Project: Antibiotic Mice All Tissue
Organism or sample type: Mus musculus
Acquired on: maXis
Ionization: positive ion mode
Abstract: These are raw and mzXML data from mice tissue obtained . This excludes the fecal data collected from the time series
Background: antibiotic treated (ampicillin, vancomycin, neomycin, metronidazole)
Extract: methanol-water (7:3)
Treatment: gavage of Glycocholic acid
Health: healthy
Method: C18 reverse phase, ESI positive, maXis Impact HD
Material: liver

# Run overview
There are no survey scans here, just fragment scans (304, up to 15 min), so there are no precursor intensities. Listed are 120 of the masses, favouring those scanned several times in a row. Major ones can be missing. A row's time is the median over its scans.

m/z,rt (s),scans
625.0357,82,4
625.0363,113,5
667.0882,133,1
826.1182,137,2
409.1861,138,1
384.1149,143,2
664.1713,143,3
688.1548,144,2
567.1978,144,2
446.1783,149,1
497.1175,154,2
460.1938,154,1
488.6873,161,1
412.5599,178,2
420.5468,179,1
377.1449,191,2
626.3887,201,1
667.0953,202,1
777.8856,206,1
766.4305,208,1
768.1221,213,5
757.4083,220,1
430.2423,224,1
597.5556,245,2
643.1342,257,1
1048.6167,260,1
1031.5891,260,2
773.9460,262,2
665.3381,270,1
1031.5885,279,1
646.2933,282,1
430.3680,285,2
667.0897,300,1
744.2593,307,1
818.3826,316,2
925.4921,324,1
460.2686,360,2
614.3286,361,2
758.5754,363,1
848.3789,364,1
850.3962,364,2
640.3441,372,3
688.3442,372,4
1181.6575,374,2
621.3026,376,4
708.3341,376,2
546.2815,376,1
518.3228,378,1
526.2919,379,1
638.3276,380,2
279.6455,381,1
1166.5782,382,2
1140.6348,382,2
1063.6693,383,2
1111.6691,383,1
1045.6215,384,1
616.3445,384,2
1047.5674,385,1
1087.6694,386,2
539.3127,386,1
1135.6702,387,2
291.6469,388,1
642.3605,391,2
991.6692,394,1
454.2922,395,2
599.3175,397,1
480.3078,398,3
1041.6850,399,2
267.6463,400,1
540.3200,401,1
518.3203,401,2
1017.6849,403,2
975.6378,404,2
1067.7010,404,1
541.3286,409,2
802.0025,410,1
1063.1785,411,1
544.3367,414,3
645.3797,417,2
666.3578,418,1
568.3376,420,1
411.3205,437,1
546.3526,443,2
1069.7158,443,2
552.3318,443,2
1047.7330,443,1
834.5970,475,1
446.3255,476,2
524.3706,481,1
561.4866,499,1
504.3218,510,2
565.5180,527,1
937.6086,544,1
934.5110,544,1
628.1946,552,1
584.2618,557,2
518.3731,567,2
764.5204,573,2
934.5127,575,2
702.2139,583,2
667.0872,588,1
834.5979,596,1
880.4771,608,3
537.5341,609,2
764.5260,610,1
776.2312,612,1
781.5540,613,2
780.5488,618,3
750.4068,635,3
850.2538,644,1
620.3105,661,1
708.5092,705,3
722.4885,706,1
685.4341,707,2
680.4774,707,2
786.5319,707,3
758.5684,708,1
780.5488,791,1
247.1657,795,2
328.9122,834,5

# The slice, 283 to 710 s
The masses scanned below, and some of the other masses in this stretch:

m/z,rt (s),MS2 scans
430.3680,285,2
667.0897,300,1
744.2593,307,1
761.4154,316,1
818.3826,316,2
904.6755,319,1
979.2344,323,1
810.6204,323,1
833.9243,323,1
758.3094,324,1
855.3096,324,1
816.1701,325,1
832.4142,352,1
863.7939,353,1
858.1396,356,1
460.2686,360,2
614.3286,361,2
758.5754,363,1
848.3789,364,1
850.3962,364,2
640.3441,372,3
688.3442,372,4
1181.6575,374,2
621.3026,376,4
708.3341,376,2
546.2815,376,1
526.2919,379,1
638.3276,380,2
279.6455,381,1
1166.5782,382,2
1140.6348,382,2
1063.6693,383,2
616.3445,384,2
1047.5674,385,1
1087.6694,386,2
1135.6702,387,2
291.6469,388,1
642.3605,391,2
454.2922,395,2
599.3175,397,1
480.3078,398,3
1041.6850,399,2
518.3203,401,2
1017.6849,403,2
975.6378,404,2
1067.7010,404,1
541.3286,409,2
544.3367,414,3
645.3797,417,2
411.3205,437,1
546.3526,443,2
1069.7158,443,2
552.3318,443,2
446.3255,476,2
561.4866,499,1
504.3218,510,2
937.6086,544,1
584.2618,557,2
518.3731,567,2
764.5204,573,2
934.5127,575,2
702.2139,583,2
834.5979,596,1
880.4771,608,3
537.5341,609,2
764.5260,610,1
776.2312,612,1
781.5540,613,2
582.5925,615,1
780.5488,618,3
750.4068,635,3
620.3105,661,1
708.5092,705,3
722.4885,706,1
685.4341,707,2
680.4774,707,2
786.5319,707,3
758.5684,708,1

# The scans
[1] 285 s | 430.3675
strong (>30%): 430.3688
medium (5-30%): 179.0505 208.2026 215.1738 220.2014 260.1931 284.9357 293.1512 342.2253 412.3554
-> Best ion formula, uncertain: C28H48NO2+.

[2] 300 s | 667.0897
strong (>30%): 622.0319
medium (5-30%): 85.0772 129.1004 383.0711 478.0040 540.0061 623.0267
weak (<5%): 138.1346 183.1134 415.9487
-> Losses from the precursor: C2H7N to 622.0319.

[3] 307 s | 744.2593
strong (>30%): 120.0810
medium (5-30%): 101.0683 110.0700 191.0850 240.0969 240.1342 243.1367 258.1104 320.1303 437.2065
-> Low-mass fragments fit 120.0810 C8H10N+.

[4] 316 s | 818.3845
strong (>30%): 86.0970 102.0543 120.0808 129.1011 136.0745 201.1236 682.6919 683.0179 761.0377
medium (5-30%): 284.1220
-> Low-mass fragments fit 120.0808 C8H10N+, 102.0543 C4H8NO2+, 86.0970 C5H12N+.

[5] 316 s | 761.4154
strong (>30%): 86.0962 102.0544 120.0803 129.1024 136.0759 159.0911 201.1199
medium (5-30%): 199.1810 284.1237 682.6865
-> Low-mass fragments fit 159.0911 C10H11N2+, 136.0759 C8H10NO+, 129.1024 C6H13N2O+, 120.0803 C8H10N+, 102.0544 C4H8NO2+, 86.0962 C5H12N+.

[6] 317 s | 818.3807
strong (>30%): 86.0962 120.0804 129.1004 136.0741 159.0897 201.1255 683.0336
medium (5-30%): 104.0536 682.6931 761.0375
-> Low-mass fragments fit 120.0804 C8H10N+, 86.0962 C5H12N+.

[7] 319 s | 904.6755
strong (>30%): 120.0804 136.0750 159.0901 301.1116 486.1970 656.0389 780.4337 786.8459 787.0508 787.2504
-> Low-mass fragments fit 120.0804 C8H10N+.

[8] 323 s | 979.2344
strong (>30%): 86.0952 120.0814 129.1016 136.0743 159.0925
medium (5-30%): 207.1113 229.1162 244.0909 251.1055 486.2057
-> Low-mass fragments fit 120.0814 C8H10N+.

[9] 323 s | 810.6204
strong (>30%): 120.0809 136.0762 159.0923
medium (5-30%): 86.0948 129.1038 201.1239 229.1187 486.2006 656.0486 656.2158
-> Low-mass fragments fit 159.0923 C10H11N2+, 136.0762 C8H10NO+, 120.0809 C8H10N+.

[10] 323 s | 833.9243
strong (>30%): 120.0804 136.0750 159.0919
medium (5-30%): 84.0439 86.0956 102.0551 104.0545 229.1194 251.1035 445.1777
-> Low-mass fragments fit 159.0919 C10H11N2+, 120.0804 C8H10N+, 102.0551 C4H8NO2+, 84.0439 C4H6NO+.

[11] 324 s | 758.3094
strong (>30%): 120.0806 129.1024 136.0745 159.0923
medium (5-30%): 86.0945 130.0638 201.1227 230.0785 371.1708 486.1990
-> Low-mass fragments fit 159.0923 C10H11N2+, 129.1024 C6H13N2O+, 120.0806 C8H10N+.

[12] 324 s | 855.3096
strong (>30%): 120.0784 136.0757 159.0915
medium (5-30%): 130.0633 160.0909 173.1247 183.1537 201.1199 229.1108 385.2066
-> Low-mass fragments fit 159.0915 C10H11N2+, 136.0757 C8H10NO+.

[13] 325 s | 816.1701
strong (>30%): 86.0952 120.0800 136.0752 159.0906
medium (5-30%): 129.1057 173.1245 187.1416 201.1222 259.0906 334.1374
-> Unassigned.

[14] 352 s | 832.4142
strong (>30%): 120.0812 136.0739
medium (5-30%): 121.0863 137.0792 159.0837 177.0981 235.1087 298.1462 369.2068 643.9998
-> Low-mass fragments fit 120.0812 C8H10N+.

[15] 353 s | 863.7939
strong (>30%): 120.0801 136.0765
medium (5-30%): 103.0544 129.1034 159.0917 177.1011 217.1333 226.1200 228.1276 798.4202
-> Low-mass fragments fit 159.0917 C10H11N2+, 120.0801 C8H10N+, 103.0544 C8H7+.

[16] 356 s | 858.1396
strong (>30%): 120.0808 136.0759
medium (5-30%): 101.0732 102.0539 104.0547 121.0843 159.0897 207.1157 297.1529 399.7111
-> Low-mass fragments fit 136.0759 C8H10NO+, 120.0808 C8H10N+.

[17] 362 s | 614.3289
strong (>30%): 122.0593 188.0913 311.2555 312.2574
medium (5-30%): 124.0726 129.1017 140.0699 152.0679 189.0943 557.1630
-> Best ion formula, uncertain: C32H49NNaO9+.
Peaks:
  311.2555 = C17H36NaO3+
  188.0913 = C8H14NO4+
  152.0679 = C6H11NNaO2+
  140.0699 = C7H10NO2+
  124.0726 = C5H11NNaO+
  122.0593 = C7H8NO+
Ranked candidates for C32H49NO9 [M+Na]+:
  COCC(=O)C(C)CC(C)C=CC=CC=C(C)C(CC1CCC(C)C(O)(C(=O)C(=O)N2CCCCC2C(=O)O)O1)OC: 0.40
  something else: 0.60

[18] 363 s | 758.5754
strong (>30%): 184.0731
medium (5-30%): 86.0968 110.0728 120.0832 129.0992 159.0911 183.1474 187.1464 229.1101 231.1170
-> Low-mass fragments fit 159.0911 C10H11N2+, 86.0968 C5H12N+.

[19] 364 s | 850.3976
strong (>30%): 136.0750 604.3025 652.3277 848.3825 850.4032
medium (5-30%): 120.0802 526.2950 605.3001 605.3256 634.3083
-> Losses from the precursor: C12H20O10 to 526.2950. Low-mass fragments fit 120.0802 C8H10N+.

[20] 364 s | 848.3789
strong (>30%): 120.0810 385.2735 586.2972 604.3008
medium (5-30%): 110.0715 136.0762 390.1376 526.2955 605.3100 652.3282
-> Low-mass fragments fit 136.0762 C8H10NO+, 120.0810 C8H10N+, 110.0715 C5H8N3+.

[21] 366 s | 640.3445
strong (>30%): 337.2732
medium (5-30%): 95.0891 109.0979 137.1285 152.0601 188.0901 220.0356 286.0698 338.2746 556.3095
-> Composition C29H55NO12P+; not identified further. Class: Glycerophospholipids. This scan alone may not settle the call.
Peaks:
  337.2732 = C21H37O3+

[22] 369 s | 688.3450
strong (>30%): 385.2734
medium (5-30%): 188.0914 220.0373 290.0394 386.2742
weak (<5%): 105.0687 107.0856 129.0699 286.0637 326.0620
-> Best ion formula, uncertain: C33H55NO12P+.
Peaks:
  385.2734 = C25H37O3+
  220.0373 = C7H11NO5P+
  188.0914 = C8H14NO4+
  107.0856 = C8H11+
Ranked candidates for C33H54NO12P [M+H]+:
  CCC=CCC=CCC=CCC=CCC=CCC=CCCC(=O)OC(CO)COP(=O)(O)OCCNCC1(O)OCC(O)C(O)C1O: 0.33
  CCC=CCC=CCC=CCC=CCC=CCC=CCCC(=O)OCC(O)COP(=O)(O)OCCNCC1(O)OCC(O)C(O)C1O: 0.14
  something else: 0.53

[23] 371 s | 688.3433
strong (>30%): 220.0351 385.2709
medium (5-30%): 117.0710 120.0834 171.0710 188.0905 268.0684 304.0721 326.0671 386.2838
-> Tentatively CCC=CCC=CCC=CCC=CCC=CCC=CCCC(=O)OC(CO)COP(=O)(O)OCCNCC1(O)OCC(O)C(O)C1O or a related isomer (C33H54NO12P, [M+H]+). This scan alone may not settle the call.
Peaks:
  385.2709 = C18H42O6P+
  326.0671 = C17H12NO6+
  304.0721 = C15H15NO4P+
Ranked candidates for C33H54NO12P [M+H]+:
  CCC=CCC=CCC=CCC=CCC=CCC=CCCC(=O)OC(CO)COP(=O)(O)OCCNCC1(O)OCC(O)C(O)C1O: 0.27
  CCC=CCC=CCC=CCC=CCC=CCC=CCCC(=O)OCC(O)COP(=O)(O)OCCNCC1(O)OCC(O)C(O)C1O: 0.24
  something else: 0.49

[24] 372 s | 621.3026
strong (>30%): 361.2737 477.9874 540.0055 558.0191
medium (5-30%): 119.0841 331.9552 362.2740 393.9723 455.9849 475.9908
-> Composition C29H50O12P+; not identified further. Some main peaks are unassigned, so the spectrum may be mixed.

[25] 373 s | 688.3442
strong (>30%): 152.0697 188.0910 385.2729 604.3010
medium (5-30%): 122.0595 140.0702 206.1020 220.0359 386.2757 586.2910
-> Tentatively CCC=CCC=CCC=CCC=CCC=CCC=CCCC(=O)OC(CO)COP(=O)(O)OCCNCC1(O)OCC(O)C(O)C1O or a related isomer (C33H54NO12P, [M+H]+).
Peaks:
  586.2910 = C32H45NO7P+
  220.0359 = C11H8O5+•
  206.1020 = C8H16NO5+
  188.0910 = C8H14NO4+
  152.0697 = C8H10NO2+
  140.0702 = C7H10NO2+
  122.0595 = C7H8NO+
Ranked candidates for C33H54NO12P [M+H]+:
  CCC=CCC=CCC=CCC=CCC=CCC=CCCC(=O)OC(CO)COP(=O)(O)OCCNCC1(O)OCC(O)C(O)C1O: 0.37
  CCC=CCC=CCC=CCC=CCC=CCC=CCCC(=O)OCC(O)COP(=O)(O)OCCNCC1(O)OCC(O)C(O)C1O: 0.33
  something else: 0.30

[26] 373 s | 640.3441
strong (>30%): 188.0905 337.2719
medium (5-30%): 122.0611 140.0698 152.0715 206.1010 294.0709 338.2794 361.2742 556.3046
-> Composition C29H55NO12P+; not identified further. This scan alone may not settle the call.

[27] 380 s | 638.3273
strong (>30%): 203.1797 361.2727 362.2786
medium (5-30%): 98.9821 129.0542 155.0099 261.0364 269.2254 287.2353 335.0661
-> A weak lead: LPI 20:4, C29H49O12P, [M+NH4]+.
Peaks:
  361.2727 = C23H37O3+
  269.2254 = C20H29+
  261.0364 = C6H14O9P+
  203.1797 = C15H23+
  155.0099 = C3H8O5P+
  129.0542 = C6H9O3+

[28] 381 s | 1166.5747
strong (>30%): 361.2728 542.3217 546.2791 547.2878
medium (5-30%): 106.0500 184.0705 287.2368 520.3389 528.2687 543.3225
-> Low-mass fragments fit 106.0500 C3H8NO3+.

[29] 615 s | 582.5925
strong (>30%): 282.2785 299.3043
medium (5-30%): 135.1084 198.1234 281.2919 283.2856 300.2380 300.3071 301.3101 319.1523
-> Tentatively N-[2-(hexadecanoylamino)ethyl]octadecanamide, CCCCCCCCCCCCCCCCCC(=O)NCCNC(=O)CCCCCCCCCCCCCCC or a related isomer (C36H72N2O2, [M+NH4]+).
Peaks:
  282.2785 = C18H36NO+

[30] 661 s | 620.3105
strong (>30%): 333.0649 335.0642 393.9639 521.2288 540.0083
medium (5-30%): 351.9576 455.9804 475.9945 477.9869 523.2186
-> Best ion formula, uncertain: C25H50NO16+. The call may need more than this one scan. Some main peaks are unassigned, so the spectrum may be mixed.

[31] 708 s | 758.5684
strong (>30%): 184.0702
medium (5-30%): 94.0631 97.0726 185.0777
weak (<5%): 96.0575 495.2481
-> Composition C42H81NO8P+; not identified further. This scan alone may not settle the call.

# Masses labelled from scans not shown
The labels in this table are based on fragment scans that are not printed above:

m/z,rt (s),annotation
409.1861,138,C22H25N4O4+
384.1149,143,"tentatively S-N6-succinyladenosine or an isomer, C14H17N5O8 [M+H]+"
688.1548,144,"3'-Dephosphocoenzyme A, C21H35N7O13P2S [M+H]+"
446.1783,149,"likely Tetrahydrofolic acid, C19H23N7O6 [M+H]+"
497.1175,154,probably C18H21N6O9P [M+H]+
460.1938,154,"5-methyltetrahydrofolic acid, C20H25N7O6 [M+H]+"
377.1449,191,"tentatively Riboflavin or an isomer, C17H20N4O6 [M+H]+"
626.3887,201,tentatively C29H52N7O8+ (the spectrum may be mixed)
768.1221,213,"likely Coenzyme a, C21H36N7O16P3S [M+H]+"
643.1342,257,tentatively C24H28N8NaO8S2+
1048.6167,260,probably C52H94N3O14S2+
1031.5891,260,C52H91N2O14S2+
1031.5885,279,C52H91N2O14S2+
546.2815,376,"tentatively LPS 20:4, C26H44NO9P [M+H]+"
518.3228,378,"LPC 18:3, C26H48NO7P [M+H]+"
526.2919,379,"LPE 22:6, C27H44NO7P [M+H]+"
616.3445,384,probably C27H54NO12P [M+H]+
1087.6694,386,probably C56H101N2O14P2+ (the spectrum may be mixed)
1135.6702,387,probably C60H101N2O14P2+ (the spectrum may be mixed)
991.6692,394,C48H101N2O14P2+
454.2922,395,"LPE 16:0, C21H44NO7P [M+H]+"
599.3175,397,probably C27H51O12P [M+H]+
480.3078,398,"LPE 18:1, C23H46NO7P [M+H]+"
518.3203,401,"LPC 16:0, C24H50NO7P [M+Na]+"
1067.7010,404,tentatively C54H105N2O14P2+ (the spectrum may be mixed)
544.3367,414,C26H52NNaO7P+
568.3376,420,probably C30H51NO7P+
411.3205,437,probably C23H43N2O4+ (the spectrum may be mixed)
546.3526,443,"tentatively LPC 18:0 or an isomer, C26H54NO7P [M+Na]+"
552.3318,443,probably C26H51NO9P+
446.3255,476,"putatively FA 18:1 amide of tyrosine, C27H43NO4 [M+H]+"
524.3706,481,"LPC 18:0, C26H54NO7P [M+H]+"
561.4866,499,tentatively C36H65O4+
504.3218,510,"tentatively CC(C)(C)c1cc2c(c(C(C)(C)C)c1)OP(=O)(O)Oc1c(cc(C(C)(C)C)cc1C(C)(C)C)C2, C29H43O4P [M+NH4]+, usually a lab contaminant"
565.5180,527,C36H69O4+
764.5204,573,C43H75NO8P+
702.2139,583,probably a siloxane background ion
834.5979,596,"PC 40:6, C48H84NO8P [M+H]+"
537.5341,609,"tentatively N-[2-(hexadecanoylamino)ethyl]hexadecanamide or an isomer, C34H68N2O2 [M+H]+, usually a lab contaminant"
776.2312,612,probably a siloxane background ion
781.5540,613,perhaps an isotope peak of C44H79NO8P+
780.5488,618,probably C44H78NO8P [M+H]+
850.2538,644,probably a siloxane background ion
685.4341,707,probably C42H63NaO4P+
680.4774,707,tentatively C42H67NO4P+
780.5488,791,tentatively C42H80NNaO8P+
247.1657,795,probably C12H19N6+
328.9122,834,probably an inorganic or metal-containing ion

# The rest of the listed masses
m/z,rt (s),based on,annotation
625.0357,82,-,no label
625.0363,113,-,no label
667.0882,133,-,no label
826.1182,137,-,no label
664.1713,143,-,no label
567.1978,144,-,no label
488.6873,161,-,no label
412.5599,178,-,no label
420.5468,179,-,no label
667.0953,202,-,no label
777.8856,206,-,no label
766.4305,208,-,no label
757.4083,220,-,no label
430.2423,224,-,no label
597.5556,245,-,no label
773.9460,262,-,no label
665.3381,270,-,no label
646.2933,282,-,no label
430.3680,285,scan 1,tentatively C28H48NO2+
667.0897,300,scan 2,no label
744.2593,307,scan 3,no label
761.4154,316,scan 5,no label
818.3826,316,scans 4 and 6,no label
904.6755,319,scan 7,no label
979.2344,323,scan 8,no label
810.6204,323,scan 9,no label
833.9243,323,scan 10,no label
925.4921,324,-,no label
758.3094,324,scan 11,no label
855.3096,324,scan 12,no label
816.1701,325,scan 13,no label
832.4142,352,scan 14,no label
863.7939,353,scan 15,no label
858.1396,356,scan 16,no label
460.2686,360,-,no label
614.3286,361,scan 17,tentatively C32H49NNaO9+
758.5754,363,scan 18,no label
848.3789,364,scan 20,no label
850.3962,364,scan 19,no label
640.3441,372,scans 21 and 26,probably C29H55NO12P+
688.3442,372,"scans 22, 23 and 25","tentatively CCC=CCC=CCC=CCC=CCC=CCC=CCCC(=O)OC(CO)COP(=O)(O)OCCNCC1(O)OCC(O)C(O)C1O or an isomer, C33H54NO12P [M+H]+"
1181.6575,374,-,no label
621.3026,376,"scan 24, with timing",probably [M+H]+ of the molecule that gives 638.3276 (tentatively LPI 20:4)
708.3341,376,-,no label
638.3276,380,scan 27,"tentatively LPI 20:4, C29H49O12P [M+NH4]+"
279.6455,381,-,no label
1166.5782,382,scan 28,no label
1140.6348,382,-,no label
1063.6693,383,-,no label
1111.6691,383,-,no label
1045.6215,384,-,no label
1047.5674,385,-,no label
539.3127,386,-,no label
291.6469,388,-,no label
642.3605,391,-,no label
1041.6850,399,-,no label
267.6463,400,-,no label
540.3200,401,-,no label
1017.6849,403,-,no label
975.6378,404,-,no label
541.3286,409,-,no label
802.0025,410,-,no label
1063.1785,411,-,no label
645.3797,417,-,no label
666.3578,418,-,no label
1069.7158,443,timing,probably [2M+Na]+ of the molecule that gives 546.3526 (tentatively LPC 18:0 or an isomer)
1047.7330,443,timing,probably [2M+H]+ of the molecule that gives 546.3526 (tentatively LPC 18:0 or an isomer)
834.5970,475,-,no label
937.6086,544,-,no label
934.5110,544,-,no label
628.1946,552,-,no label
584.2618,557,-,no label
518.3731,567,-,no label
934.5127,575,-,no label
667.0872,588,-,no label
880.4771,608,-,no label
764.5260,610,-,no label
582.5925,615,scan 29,"tentatively N-[2-(hexadecanoylamino)ethyl]octadecanamide or an isomer, C36H72N2O2 [M+NH4]+, usually a lab contaminant"
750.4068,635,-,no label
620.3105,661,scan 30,tentatively C25H50NO16+ (the spectrum may be mixed)
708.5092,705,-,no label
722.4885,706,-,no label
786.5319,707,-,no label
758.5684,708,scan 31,probably C42H81NO8P+

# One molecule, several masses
- At 380 s, 2 masses probably come from one molecule, tentatively LPI 20:4 (C29H49O12P): 638.3276 [M+NH4]+ and 621.3026 [M+H]+.
- At 443 s, 3 masses probably come from one molecule, tentatively LPC 18:0 or an isomer (C26H54NO7P): 546.3526 [M+Na]+, 1047.7330 [2M+H]+ and 1069.7158 [2M+Na]+.